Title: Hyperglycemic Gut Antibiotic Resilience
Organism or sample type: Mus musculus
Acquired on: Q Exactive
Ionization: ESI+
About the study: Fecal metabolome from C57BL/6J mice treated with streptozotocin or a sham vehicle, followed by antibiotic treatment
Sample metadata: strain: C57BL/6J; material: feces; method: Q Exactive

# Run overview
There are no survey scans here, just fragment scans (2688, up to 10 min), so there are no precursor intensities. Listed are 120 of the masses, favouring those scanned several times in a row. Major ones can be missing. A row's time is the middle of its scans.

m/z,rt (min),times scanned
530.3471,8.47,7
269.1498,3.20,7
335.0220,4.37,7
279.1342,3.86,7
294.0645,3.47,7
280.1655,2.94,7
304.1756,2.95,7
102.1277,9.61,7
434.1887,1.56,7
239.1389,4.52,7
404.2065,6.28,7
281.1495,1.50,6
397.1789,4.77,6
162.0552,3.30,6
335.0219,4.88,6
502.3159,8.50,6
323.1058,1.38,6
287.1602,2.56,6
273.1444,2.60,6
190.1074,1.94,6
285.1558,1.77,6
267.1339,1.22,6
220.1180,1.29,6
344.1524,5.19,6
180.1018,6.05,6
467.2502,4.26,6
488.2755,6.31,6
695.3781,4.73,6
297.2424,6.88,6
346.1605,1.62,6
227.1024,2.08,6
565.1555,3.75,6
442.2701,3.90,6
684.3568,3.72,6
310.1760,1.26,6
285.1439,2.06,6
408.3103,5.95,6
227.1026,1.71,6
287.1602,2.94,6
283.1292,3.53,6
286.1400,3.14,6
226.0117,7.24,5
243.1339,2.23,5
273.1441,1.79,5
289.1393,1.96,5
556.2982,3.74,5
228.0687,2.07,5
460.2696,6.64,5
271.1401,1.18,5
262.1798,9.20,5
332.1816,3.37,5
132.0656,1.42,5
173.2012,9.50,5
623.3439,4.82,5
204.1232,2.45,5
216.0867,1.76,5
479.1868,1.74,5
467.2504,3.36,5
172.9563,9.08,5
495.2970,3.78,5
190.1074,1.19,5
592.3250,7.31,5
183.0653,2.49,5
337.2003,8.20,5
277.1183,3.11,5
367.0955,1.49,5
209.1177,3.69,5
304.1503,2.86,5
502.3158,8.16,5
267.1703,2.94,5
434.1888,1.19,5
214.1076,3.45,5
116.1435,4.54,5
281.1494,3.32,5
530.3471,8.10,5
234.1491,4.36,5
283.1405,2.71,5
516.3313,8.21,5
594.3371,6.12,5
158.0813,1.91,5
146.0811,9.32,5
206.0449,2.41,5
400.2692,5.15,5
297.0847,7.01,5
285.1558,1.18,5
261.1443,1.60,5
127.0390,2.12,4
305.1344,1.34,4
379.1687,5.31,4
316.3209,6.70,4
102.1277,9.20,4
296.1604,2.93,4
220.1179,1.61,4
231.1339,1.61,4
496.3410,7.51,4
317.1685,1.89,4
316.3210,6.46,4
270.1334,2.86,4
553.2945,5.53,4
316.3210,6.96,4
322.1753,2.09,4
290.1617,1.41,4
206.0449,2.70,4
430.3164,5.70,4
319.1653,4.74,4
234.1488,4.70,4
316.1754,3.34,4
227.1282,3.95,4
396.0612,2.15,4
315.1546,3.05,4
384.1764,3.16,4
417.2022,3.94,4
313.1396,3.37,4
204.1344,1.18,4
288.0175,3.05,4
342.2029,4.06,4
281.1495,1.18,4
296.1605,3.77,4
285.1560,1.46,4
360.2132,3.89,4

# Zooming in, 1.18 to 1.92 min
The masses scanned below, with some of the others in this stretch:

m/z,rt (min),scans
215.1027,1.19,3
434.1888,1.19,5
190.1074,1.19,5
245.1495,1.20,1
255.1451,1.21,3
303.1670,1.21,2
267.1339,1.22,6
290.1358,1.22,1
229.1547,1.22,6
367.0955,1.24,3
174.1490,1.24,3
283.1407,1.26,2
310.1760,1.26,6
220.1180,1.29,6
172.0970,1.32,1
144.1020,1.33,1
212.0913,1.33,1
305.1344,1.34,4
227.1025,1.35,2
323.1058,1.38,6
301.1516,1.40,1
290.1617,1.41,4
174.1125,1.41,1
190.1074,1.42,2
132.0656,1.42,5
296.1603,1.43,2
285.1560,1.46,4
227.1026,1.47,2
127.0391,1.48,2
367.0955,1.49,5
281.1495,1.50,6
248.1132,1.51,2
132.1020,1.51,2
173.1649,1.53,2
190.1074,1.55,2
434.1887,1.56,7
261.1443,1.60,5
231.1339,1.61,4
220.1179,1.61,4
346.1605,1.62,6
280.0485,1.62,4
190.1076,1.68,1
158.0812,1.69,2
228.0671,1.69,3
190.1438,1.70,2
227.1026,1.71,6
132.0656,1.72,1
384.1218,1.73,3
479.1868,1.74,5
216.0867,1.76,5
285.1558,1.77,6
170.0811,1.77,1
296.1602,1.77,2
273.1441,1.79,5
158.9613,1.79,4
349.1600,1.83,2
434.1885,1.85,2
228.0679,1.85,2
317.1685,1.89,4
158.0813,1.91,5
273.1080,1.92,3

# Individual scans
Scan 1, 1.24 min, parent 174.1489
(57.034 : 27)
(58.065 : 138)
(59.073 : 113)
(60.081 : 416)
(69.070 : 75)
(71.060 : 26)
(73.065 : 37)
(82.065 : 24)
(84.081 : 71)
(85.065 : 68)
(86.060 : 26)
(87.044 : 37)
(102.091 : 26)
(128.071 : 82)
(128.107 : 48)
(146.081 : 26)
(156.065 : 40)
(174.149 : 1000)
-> Ion formula C9H20NO2+; adduct and structure open. Estimated probability 1.00.
Ranked candidates for C9H19NO2 [M+H]+: 3-methyl-2-(trimethylammonio)pentanoate, CCC(C)C(C(=O)[O-])[N+](C)(C)C, p=0.17 | [(1S)-1-carboxy-3-methylbutyl]-trimethylazanium, CC(C)CC(C(=O)[O-])[N+](C)(C)C, p=0.11 | not listed, p=0.72
Peaks: 174.149 = C9H20NO2+ (precursor) | 128.107 = C7H14NO+ | 102.091 = C5H12NO+ | 87.044 = C4H7O2+ | 86.060 = C4H8NO+ | 85.065 = C5H9O+ | 84.081 = C5H10N+ | 82.065 = C5H8N+ | 73.065 = C4H9O+ | 69.070 = C5H9+ | 60.081 = C3H10N+ | 58.065 = C3H8N+ | 57.034 = C3H5O+

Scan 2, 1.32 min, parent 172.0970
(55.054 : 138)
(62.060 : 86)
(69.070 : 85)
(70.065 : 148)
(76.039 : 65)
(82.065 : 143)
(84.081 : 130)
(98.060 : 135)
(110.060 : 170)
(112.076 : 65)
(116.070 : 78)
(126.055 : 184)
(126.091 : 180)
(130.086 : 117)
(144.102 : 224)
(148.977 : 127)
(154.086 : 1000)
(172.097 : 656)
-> Ion formula C8H14NO3+; adduct and structure open. Estimated probability 0.98.
Peaks: 172.097 = C8H14NO3+ (precursor) | 154.086 = C8H12NO2+ | 144.102 = C7H14NO2+ | 130.086 = C6H12NO2+ | 126.091 = C7H12NO+ | 126.055 = C6H8NO2+ | 116.070 = C5H10NO2+ | 112.076 = C6H10NO+ | 110.060 = C6H8NO+ | 98.060 = C5H8NO+ | 84.081 = C5H10N+ | 82.065 = C5H8N+ | 76.039 = C2H6NO2+ | 70.065 = C4H8N+ | 69.070 = C5H9+ | 62.060 = C2H8NO+ | 55.054 = C4H7+

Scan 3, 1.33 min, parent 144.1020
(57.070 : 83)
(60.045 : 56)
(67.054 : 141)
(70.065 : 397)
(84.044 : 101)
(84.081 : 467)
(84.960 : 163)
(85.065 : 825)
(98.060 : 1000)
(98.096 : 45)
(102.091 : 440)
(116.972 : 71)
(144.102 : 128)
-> Ion formula C7H14NO2+; adduct and structure open. Estimated probability 1.00.
Peaks: 144.102 = C7H14NO2+ (precursor) | 102.091 = C5H12NO+ | 98.096 = C6H12N+ | 98.060 = C5H8NO+ | 85.065 = C5H9O+ | 84.081 = C5H10N+ | 84.044 = C4H6NO+ | 70.065 = C4H8N+ | 67.054 = C5H7+ | 60.045 = C2H6NO+ | 57.070 = C4H9+

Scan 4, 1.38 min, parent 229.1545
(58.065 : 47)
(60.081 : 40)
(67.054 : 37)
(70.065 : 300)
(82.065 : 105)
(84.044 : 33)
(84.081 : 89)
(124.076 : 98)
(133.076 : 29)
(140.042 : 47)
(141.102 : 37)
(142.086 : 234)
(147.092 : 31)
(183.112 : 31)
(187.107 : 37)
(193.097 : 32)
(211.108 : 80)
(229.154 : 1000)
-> Ion formula C11H21N2O3+; adduct and structure open. Estimated probability 0.99.
Peaks: 229.154 = C11H21N2O3+ (precursor) | 187.107 = C8H15N2O3+ | 183.112 = C9H15N2O2+ | 147.092 = C9H11N2+ | 142.086 = C7H12NO2+ | 141.102 = C7H13N2O+ | 133.076 = C8H9N2+ | 124.076 = C7H10NO+ | 84.081 = C5H10N+ | 84.044 = C4H6NO+ | 82.065 = C5H8N+ | 70.065 = C4H8N+ | 67.054 = C5H7+ | 60.081 = C3H10N+ | 58.065 = C3H8N+

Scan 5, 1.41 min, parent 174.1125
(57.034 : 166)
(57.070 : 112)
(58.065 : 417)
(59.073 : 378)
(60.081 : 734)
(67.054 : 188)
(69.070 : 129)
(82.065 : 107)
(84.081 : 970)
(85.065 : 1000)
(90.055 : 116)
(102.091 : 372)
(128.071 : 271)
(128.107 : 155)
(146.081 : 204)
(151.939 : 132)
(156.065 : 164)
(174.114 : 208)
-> Ion formula C8H16NO3+; adduct and structure open. Estimated probability 0.99.
Peaks: 174.114 = C8H16NO3+ (precursor) | 146.081 = C6H12NO3+ | 128.107 = C7H14NO+ | 128.071 = C6H10NO2+ | 102.091 = C5H12NO+ | 90.055 = C3H8NO2+ | 85.065 = C5H9O+ | 84.081 = C5H10N+ | 82.065 = C5H8N+ | 69.070 = C5H9+ | 67.054 = C5H7+ | 60.081 = C3H10N+ | 58.065 = C3H8N+ | 57.070 = C4H9+ | 57.034 = C3H5O+

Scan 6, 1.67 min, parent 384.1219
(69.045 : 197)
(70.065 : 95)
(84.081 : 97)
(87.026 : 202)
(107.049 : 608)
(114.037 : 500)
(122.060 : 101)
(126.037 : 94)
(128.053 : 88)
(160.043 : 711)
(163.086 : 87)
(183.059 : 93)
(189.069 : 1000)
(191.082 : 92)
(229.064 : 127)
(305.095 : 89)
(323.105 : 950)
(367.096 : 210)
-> [M+H]+ of C16H21N3O6S; a weak lead is amoxicilloic acid, CC1(C)SC(C(NC(=O)C(N)c2ccc(O)cc2)C(=O)O)NC1C(=O)O or something close to it. Estimated probability 0.50.
Peaks: 367.096 = C16H19N2O6S+ | 323.105 = C15H19N2O4S+ | 305.095 = C15H17N2O3S+ | 229.064 = C9H13N2O3S+ | 191.082 = C10H11N2O2+ | 183.059 = C8H11N2OS+ | 163.086 = C9H11N2O+ | 160.043 = C6H10NO2S+ | 128.053 = C6H10NS+ | 126.037 = C6H8NS+ | 122.060 = C7H8NO+ | 114.037 = C5H8NS+ | 107.049 = C7H7O+ | 87.026 = C4H7S+ | 84.081 = C5H10N+ | 70.065 = C4H8N+ | 69.045 = C3H5N2+

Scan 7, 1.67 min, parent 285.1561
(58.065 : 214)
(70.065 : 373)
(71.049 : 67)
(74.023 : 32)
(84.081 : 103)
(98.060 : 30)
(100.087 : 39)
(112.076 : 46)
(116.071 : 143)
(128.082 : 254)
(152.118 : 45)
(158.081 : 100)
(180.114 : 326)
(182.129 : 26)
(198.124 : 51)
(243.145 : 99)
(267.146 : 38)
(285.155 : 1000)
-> Likely formula C12H20N4O4 ([M+H]+, ion C12H21N4O4+). Estimated probability 0.81. Class: Carboxylic acids and derivatives.
Ranked candidates for C12H20N4O4 [M+H]+: CC(=O)NC(CCCN=C1NC(=O)C(C)N1C)C(=O)O (in silico), p=0.13 | not listed, p=0.87
Peaks: 285.155 = C12H21N4O4+ (precursor) | 267.146 = C12H19N4O3+ | 243.145 = C10H19N4O3+ | 198.124 = C9H16N3O2+ | 182.129 = C9H16N3O+ | 180.114 = C9H14N3O+ | 158.081 = C7H12NO3+ | 152.118 = C8H14N3+ | 128.082 = C5H10N3O+ | 116.071 = C5H10NO2+ | 112.076 = C6H10NO+ | 100.087 = C4H10N3+ | 98.060 = C5H8NO+ | 84.081 = C5H10N+ | 74.023 = C2H4NO2+ | 71.049 = C4H7O+ | 70.065 = C4H8N+ | 58.065 = C3H8N+

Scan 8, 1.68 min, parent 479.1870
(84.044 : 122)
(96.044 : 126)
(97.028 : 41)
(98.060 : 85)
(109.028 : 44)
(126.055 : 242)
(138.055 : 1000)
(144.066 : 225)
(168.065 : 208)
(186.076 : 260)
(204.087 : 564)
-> Likely (NAG)(NAM)-None, CC(=O)NC1C(OC2C(CO)OC(O)C(NC(C)=O)C2OC(C)C(=O)O)OC(CO)C(O)C1O or a close isomer (C19H32N2O13, [M+H-H2O]+). Estimated probability 0.82. Class: Organooxygen compounds.
Ranked candidates: (NAG)(NAM)-None, CC(=O)NC1C(OC2C(CO)OC(O)C(NC(C)=O)C2OC(C)C(=O)O)OC(CO)C(O)C1O as [M+H-H2O]+, p=0.48 | (NAG)(anNAM)-None, CC(=O)NC1C(OC2C3COC(O3)C(NC(C)=O)C2OC(C)C(=O)O)OC(CO)C(O)C1O as [M+H]+, p=0.07 | beta-MurNAc-(1->4)-GlcpNAc, CC(=O)NC1C(O)OC(CO)C(OC2OC(CO)C(O)C(OC(C)C(=O)O)C2NC(C)=O)C1O as [M+H-H2O]+, p=0.07 | CC(=O)NC1C(OC(=O)C(C)OC2C(O)C(CO)OC(O)C2NC(C)=O)OC(CO)C(O)C1O as [M+H-H2O]+, p=0.03 | not listed, p=0.35
Peaks: 204.087 = C8H14NO5+ | 186.076 = C8H12NO4+ | 168.065 = C8H10NO3+ | 144.066 = C6H10NO3+ | 138.055 = C7H8NO2+ | 126.055 = C6H8NO2+ | 109.028 = C6H5O2+ | 98.060 = C5H8NO+ | 97.028 = C5H5O2+ | 96.044 = C5H6NO+ | 84.044 = C4H6NO+

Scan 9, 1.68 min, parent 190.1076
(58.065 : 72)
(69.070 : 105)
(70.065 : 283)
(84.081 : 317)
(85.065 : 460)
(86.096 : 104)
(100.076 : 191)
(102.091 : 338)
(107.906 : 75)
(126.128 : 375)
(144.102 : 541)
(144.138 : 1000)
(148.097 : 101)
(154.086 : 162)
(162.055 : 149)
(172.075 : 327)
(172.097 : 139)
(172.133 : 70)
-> Ion formula C8H16NO4+; adduct and structure open. Estimated probability 0.99.
Peaks: 172.097 = C8H14NO3+ | 154.086 = C8H12NO2+ | 148.097 = C6H14NO3+ | 144.102 = C7H14NO2+ | 102.091 = C5H12NO+ | 100.076 = C5H10NO+ | 86.096 = C5H12N+ | 85.065 = C5H9O+ | 84.081 = C5H10N+ | 70.065 = C4H8N+ | 69.070 = C5H9+ | 58.065 = C3H8N+

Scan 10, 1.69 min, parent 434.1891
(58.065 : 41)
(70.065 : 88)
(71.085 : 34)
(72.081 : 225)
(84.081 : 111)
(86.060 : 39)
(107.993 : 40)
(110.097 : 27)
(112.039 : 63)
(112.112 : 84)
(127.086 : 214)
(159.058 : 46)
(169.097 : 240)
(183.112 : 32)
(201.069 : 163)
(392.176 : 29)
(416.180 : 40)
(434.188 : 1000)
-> Likely formula C17H31N5O4S2 ([M+H]+, ion C17H32N5O4S2+). Estimated probability 0.83.
Peaks: 434.188 = C17H32N5O4S2+ (precursor) | 392.176 = C15H30N5O3S2+ | 183.112 = C9H15N2O2+ | 169.097 = C8H13N2O2+ | 159.058 = C6H11N2OS+ | 127.086 = C6H11N2O+ | 112.112 = C7H14N+ | 112.039 = C5H6NO2+ | 110.097 = C7H12N+ | 107.993 = C2H6NS2+ | 86.060 = C4H8NO+ | 84.081 = C5H10N+ | 72.081 = C4H10N+ | 71.085 = C5H11+ | 70.065 = C4H8N+ | 58.065 = C3H8N+

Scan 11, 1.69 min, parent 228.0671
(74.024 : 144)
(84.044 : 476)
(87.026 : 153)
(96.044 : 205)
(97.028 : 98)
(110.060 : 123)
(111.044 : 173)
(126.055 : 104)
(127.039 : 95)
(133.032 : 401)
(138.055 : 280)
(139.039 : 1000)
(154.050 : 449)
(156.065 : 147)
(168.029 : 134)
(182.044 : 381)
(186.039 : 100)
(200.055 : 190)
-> Small ions: 154.050 C7H8NO3+, 139.039 C7H7O3+, 138.055 C7H8NO2+, 127.039 C6H7O3+, 126.055 C6H8NO2+, 111.044 C6H7O2+, 110.060 C6H8NO+, 97.028 C5H5O2+, 96.044 C5H6NO+, 84.044 C4H6NO+, 74.024 C2H4NO2+. Possible markers: 84.044 (glutamate or glutamine fragment). Formula: undetermined. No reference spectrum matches.

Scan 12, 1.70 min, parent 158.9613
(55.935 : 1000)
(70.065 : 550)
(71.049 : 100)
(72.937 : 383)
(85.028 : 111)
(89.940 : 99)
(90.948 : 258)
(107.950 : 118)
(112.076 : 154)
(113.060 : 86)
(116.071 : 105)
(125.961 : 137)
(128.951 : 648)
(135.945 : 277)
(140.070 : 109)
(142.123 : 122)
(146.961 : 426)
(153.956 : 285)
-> Reads as salt cluster ion. Estimated probability 0.97.

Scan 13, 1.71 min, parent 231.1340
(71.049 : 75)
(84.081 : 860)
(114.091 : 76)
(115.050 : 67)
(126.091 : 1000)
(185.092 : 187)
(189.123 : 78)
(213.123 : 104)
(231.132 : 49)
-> Likely N,N'-Diacetyl-lysine, CC(=O)NCCCCC(NC(C)=O)C(=O)O (C10H18N2O4, [M+H]+). Estimated probability 0.76.
Ranked candidates for C10H18N2O4 [M+H]+: N,N'-Diacetyl-lysine, CC(=O)NCCCCC(NC(C)=O)C(=O)O, p=0.76 | not listed, p=0.24
Peaks: 231.132 = C10H19N2O4+ (precursor) | 213.123 = C10H17N2O3+ | 189.123 = C8H17N2O3+ | 185.092 = C8H13N2O3+ | 126.091 = C7H12NO+ | 115.050 = C4H7N2O2+ | 114.091 = C6H12NO+ from *CCCCNC(C)=O | 84.081 = C5H10N+ | 71.049 = C4H7O+

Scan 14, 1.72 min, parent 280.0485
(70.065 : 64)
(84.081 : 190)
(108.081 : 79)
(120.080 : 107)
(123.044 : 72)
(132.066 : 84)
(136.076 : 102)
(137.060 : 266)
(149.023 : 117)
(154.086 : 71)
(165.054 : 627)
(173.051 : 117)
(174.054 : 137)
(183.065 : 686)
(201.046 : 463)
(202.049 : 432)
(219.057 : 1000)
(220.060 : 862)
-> Tentative composition C9H14NO7S+. Estimated probability 0.54.
Peaks: 201.046 = C8H11NO3S+• | 183.065 = C9H11O4+ | 154.086 = C8H12NO2+ | 149.023 = C8H5O3+ | 137.060 = C8H9O2+ | 123.044 = C7H7O2+

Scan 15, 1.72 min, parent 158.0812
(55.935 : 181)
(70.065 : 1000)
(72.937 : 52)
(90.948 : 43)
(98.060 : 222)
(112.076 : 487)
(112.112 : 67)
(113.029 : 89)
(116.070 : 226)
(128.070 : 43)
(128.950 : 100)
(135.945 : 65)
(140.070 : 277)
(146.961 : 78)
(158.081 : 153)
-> Likely N-acetylproline, CC(=O)N1CCCC1C(=O)O (C7H11NO3, [M+H]+). Estimated probability 0.83.
Ranked candidates for C7H11NO3 [M+H]+: N-acetylproline, CC(=O)N1CCCC1C(=O)O, p=0.83 | not listed, p=0.17
Peaks: 158.081 = C7H12NO3+ (precursor) | 140.070 = C7H10NO2+ | 128.070 = C6H10NO2+ | 116.070 = C5H10NO2+ | 112.076 = C6H10NO+ | 98.060 = C5H8NO+ | 70.065 = C4H8N+ pyrrolinium (proline/pyrrolidine immonium)

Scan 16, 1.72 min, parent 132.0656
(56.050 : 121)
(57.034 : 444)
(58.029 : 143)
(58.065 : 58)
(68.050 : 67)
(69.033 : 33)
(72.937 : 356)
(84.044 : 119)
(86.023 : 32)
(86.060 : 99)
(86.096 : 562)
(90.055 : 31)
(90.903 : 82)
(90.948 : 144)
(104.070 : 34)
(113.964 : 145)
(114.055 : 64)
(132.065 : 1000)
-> Likely formula C5H9NO3 ([M+H]+, ion C5H10NO3+).

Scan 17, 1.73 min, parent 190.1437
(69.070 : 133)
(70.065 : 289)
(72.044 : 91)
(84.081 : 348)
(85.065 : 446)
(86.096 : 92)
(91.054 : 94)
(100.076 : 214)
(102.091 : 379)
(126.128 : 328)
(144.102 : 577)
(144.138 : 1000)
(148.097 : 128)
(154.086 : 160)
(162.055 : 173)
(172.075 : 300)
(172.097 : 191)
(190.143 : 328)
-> Likely formula C9H19NO3 ([M+H]+, ion C9H20NO3+). Estimated probability 0.98.
Peaks: 190.143 = C9H20NO3+ (precursor) | 148.097 = C6H14NO3+ | 144.138 = C8H18NO+ | 144.102 = C7H14NO2+ | 126.128 = C8H16N+ | 102.091 = C5H12NO+ | 100.076 = C5H10NO+ | 91.054 = C7H7+ | 86.096 = C5H12N+ | 85.065 = C5H9O+ | 84.081 = C5H10N+ | 72.044 = C3H6NO+ | 70.065 = C4H8N+ | 69.070 = C5H9+

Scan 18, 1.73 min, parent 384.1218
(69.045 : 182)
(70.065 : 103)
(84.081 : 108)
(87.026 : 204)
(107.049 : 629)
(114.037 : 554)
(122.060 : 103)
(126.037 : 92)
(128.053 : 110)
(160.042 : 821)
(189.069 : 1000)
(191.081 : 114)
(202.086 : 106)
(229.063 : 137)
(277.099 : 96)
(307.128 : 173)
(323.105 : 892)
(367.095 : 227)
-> [M+H]+ of C16H21N3O6S; a weak lead is amoxicilloic acid, CC1(C)SC(C(NC(=O)C(N)c2ccc(O)cc2)C(=O)O)NC1C(=O)O or something close to it. Estimated probability 0.50.
Peaks: 367.095 = C16H19N2O6S+ | 323.105 = C15H19N2O4S+ | 307.128 = C15H19N2O5+ | 229.063 = C9H13N2O3S+ | 202.086 = C12H12NO2+ | 191.081 = C10H11N2O2+ | 160.042 = C6H10NO2S+ | 128.053 = C6H10NS+ | 126.037 = C6H8NS+ | 122.060 = C7H8NO+ | 114.037 = C5H8NS+ | 107.049 = C7H7O+ | 87.026 = C4H7S+ | 84.081 = C5H10N+ | 70.065 = C4H8N+ | 69.045 = C3H5N2+

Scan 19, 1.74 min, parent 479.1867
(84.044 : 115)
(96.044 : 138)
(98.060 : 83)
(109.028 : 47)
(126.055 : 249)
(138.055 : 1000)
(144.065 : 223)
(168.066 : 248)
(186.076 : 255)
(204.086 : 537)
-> Likely (NAG)(NAM)-None, CC(=O)NC1C(OC2C(CO)OC(O)C(NC(C)=O)C2OC(C)C(=O)O)OC(CO)C(O)C1O or a close isomer (C19H32N2O13, [M+H-H2O]+). Estimated probability 0.82.
Ranked candidates: (NAG)(NAM)-None, CC(=O)NC1C(OC2C(CO)OC(O)C(NC(C)=O)C2OC(C)C(=O)O)OC(CO)C(O)C1O as [M+H-H2O]+, p=0.48 | (NAG)(anNAM)-None, CC(=O)NC1C(OC2C3COC(O3)C(NC(C)=O)C2OC(C)C(=O)O)OC(CO)C(O)C1O as [M+H]+, p=0.07 | beta-MurNAc-(1->4)-GlcpNAc, CC(=O)NC1C(O)OC(CO)C(OC2OC(CO)C(O)C(OC(C)C(=O)O)C2NC(C)=O)C1O as [M+H-H2O]+, p=0.07 | CC(=O)NC1C(OC(=O)C(C)OC2C(O)C(CO)OC(O)C2NC(C)=O)OC(CO)C(O)C1O as [M+H-H2O]+, p=0.03 | not listed, p=0.35
Peaks: 204.086 = C8H14NO5+ | 186.076 = C8H12NO4+ | 168.066 = C8H10NO3+ | 144.065 = C6H10NO3+ | 138.055 = C7H8NO2+ | 126.055 = C6H8NO2+ | 109.028 = C6H5O2+ | 98.060 = C5H8NO+ | 96.044 = C5H6NO+ | 84.044 = C4H6NO+

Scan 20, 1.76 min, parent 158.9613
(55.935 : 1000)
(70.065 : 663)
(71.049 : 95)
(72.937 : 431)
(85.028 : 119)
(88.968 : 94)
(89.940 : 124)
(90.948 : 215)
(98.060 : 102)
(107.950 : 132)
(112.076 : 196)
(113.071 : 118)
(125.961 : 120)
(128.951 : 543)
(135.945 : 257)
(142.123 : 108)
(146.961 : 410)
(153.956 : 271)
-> Reads as salt cluster ion. Estimated probability 0.97.

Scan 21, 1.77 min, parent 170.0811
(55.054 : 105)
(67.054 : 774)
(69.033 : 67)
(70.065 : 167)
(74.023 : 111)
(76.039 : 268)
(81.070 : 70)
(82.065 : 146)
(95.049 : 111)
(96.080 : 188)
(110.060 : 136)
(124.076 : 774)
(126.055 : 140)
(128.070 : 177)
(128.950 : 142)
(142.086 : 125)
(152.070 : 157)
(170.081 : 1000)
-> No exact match. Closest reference: 3,4,5,6-Tetrahydrohippuric acid, O=C(O)C=NC(=O)C1CCCCC1 ([M+H]+ 184.0968), shifted by -14.0157 (-CH2). 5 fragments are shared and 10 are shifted. Formula C8H11NO3, [M+H]+. The link is tentative.
Peaks: 170.081 = C8H12NO3+ (precursor) | 152.070 = C8H10NO2+ | 142.086 = C7H12NO2+ | 128.070 = C6H10NO2+ | 124.076 = C7H10NO+ | 110.060 = C6H8NO+ | 96.080 = C6H10N+ | 95.049 = C6H7O+ | 82.065 = C5H8N+ | 81.070 = C6H9+ | 76.039 = C2H6NO2+ | 74.023 = C2H4NO2+ | 70.065 = C4H8N+ | 67.054 = C5H7+ | 55.054 = C4H7+

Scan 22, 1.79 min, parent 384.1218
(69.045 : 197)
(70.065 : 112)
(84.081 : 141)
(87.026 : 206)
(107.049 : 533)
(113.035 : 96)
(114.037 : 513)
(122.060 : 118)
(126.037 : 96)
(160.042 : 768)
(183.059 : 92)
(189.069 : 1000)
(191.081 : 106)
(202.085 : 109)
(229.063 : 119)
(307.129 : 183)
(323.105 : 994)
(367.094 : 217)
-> [M+H]+ of C16H21N3O6S; a weak lead is amoxicilloic acid, CC1(C)SC(C(NC(=O)C(N)c2ccc(O)cc2)C(=O)O)NC1C(=O)O or something close to it. Estimated probability 0.50.
Peaks: 323.105 = C15H19N2O4S+ | 307.129 = C15H19N2O5+ | 229.063 = C9H13N2O3S+ | 202.085 = C12H12NO2+ | 191.081 = C10H11N2O2+ | 183.059 = C8H11N2OS+ | 160.042 = C6H10NO2S+ | 126.037 = C6H8NS+ | 122.060 = C7H8NO+ | 114.037 = C5H8NS+ | 113.035 = C4H5N2O2+ | 107.049 = C7H7O+ | 87.026 = C4H7S+ | 84.081 = C5H10N+ | 70.065 = C4H8N+ | 69.045 = C3H5N2+

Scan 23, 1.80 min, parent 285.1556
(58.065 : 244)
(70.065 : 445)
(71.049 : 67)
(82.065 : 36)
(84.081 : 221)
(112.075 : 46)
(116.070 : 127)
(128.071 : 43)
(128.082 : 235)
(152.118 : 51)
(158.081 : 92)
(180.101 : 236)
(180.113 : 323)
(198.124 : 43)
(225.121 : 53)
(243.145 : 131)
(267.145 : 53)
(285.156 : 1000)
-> Likely formula C12H20N4O4 ([M+H]+, ion C12H21N4O4+). A better scan would help confirm this. Estimated probability 0.74.
Peaks: 285.156 = C12H21N4O4+ (precursor) | 267.145 = C12H19N4O3+ | 243.145 = C10H19N4O3+ | 198.124 = C9H16N3O2+ | 180.113 = C9H14N3O+ | 180.101 = C10H14NO2+ | 158.081 = C7H12NO3+ | 152.118 = C8H14N3+ | 128.082 = C5H10N3O+ | 128.071 = C6H10NO2+ | 116.070 = C5H10NO2+ | 112.075 = C6H10NO+ | 84.081 = C5H10N+ | 82.065 = C5H8N+ | 71.049 = C4H7O+ | 70.065 = C4H8N+ | 58.065 = C3H8N+

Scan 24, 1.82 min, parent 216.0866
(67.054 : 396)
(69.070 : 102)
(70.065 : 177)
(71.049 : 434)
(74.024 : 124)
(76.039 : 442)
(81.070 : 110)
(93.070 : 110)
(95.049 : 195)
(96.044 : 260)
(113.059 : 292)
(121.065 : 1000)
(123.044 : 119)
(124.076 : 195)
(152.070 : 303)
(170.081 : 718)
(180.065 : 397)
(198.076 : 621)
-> Likely formula C9H13NO5 ([M+H]+, ion C9H14NO5+). Estimated probability 0.94.
Peaks: 198.076 = C9H12NO4+ | 180.065 = C9H10NO3+ | 170.081 = C8H12NO3+ | 152.070 = C8H10NO2+ | 124.076 = C7H10NO+ | 123.044 = C7H7O2+ | 121.065 = C8H9O+ | 113.059 = C6H9O2+ | 96.044 = C5H6NO+ | 95.049 = C6H7O+ | 93.070 = C7H9+ | 81.070 = C6H9+ | 76.039 = C2H6NO2+ | 74.024 = C2H4NO2+ | 71.049 = C4H7O+ | 70.065 = C4H8N+ | 69.070 = C5H9+ | 67.054 = C5H7+

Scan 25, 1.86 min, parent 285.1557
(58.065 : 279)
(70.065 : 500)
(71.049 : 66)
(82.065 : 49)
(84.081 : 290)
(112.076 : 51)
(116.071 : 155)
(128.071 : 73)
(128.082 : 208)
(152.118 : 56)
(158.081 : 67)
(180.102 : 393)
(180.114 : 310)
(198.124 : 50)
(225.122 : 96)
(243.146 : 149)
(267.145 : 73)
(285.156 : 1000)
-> Likely formula C12H20N4O4 ([M+H]+, ion C12H21N4O4+). A better scan would help confirm this. Estimated probability 0.72.
Peaks: 285.156 = C12H21N4O4+ (precursor) | 267.145 = C12H19N4O3+ | 243.146 = C10H19N4O3+ | 198.124 = C9H16N3O2+ | 180.114 = C9H14N3O+ | 180.102 = C10H14NO2+ | 158.081 = C7H12NO3+ | 152.118 = C8H14N3+ | 128.082 = C5H10N3O+ | 128.071 = C6H10NO2+ | 116.071 = C5H10NO2+ | 112.076 = C6H10NO+ | 84.081 = C5H10N+ | 82.065 = C5H8N+ | 71.049 = C4H7O+ | 70.065 = C4H8N+ | 58.065 = C3H8N+

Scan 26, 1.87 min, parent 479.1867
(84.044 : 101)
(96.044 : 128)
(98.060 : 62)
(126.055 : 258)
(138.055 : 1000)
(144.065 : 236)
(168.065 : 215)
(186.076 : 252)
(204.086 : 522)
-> Likely (NAG)(NAM)-None, CC(=O)NC1C(OC2C(CO)OC(O)C(NC(C)=O)C2OC(C)C(=O)O)OC(CO)C(O)C1O or a close isomer (C19H32N2O13, [M+H-H2O]+). Estimated probability 0.82. Class: Organooxygen compounds.
Ranked candidates: (NAG)(NAM)-None, CC(=O)NC1C(OC2C(CO)OC(O)C(NC(C)=O)C2OC(C)C(=O)O)OC(CO)C(O)C1O as [M+H-H2O]+, p=0.48 | (NAG)(anNAM)-None, CC(=O)NC1C(OC2C3COC(O3)C(NC(C)=O)C2OC(C)C(=O)O)OC(CO)C(O)C1O as [M+H]+, p=0.07 | beta-MurNAc-(1->4)-GlcpNAc, CC(=O)NC1C(O)OC(CO)C(OC2OC(CO)C(O)C(OC(C)C(=O)O)C2NC(C)=O)C1O as [M+H-H2O]+, p=0.07 | CC(=O)NC1C(OC(=O)C(C)OC2C(O)C(CO)OC(O)C2NC(C)=O)OC(CO)C(O)C1O as [M+H-H2O]+, p=0.03 | not listed, p=0.35
Peaks: 204.086 = C8H14NO5+ | 186.076 = C8H12NO4+ | 168.065 = C8H10NO3+ | 144.065 = C6H10NO3+ | 138.055 = C7H8NO2+ | 126.055 = C6H8NO2+ | 98.060 = C5H8NO+ | 96.044 = C5H6NO+ | 84.044 = C4H6NO+

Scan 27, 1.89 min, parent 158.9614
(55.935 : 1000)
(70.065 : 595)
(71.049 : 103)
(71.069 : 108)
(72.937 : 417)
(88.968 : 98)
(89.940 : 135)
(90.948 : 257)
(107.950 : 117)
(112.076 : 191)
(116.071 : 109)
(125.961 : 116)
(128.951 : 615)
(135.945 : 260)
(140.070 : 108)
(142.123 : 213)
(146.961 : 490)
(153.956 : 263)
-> Reads as salt cluster ion. Estimated probability 0.97.

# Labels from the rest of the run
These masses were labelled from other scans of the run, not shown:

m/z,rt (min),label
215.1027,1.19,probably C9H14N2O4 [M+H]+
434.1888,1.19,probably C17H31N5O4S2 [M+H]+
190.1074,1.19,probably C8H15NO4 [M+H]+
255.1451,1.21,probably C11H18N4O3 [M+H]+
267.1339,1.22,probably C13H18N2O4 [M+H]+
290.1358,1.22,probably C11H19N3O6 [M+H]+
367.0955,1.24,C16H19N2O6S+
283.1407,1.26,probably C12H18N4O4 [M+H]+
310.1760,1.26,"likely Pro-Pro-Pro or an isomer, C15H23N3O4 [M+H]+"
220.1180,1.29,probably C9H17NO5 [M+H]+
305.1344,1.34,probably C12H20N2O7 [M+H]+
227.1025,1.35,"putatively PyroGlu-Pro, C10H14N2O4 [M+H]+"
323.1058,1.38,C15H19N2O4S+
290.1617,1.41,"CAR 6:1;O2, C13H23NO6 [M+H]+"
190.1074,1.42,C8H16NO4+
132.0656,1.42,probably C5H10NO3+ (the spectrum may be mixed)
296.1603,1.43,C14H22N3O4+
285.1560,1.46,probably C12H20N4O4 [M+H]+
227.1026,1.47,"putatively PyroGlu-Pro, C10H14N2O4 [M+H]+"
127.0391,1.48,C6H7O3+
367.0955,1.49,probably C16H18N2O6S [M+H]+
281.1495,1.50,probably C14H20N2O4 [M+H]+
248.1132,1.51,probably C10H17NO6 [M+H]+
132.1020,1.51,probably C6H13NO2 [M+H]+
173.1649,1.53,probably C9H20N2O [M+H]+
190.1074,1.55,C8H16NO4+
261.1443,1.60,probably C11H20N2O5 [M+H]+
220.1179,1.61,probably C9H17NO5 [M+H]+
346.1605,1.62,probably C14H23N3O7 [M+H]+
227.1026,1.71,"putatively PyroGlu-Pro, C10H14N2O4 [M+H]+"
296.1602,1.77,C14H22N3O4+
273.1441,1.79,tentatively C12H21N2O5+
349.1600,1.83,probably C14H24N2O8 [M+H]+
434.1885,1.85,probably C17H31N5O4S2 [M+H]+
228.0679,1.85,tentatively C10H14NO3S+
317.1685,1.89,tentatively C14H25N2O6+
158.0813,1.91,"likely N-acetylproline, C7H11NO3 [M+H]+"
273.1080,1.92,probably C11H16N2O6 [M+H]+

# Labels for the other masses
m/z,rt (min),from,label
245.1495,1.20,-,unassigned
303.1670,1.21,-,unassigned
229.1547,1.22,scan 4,C11H21N2O3+
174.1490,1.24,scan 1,C9H20NO2+
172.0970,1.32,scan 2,C8H14NO3+
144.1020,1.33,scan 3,C7H14NO2+
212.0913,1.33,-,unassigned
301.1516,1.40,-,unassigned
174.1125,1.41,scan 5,C8H16NO3+
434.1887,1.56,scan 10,probably C17H31N5O4S2 [M+H]+
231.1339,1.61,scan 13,"likely N,N'-Diacetyl-lysine, C10H18N2O4 [M+H]+"
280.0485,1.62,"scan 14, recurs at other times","tentatively C9H14NO7S+ (perhaps background, or a peak's tail)"
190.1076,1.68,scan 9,C8H16NO4+
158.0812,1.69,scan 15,"likely N-acetylproline, C7H11NO3 [M+H]+"
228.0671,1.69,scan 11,unassigned
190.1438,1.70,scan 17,probably C9H19NO3 [M+H]+
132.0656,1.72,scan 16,probably C5H9NO3 [M+H]+
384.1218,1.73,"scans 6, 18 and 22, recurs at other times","tentatively amoxicilloic acid or an isomer, C16H21N3O6S [M+H]+ (perhaps background, or a peak's tail)"
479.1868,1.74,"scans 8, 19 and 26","likely (NAG)(NAM)-None or an isomer, C19H32N2O13 [M+H-H2O]+"
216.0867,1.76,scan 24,probably C9H13NO5 [M+H]+
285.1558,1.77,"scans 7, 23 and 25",probably C12H20N4O4 [M+H]+
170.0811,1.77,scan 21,probably C8H11NO3 [M+H]+
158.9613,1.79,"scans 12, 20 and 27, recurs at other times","probably a salt cluster ion (perhaps background, or a peak's tail)"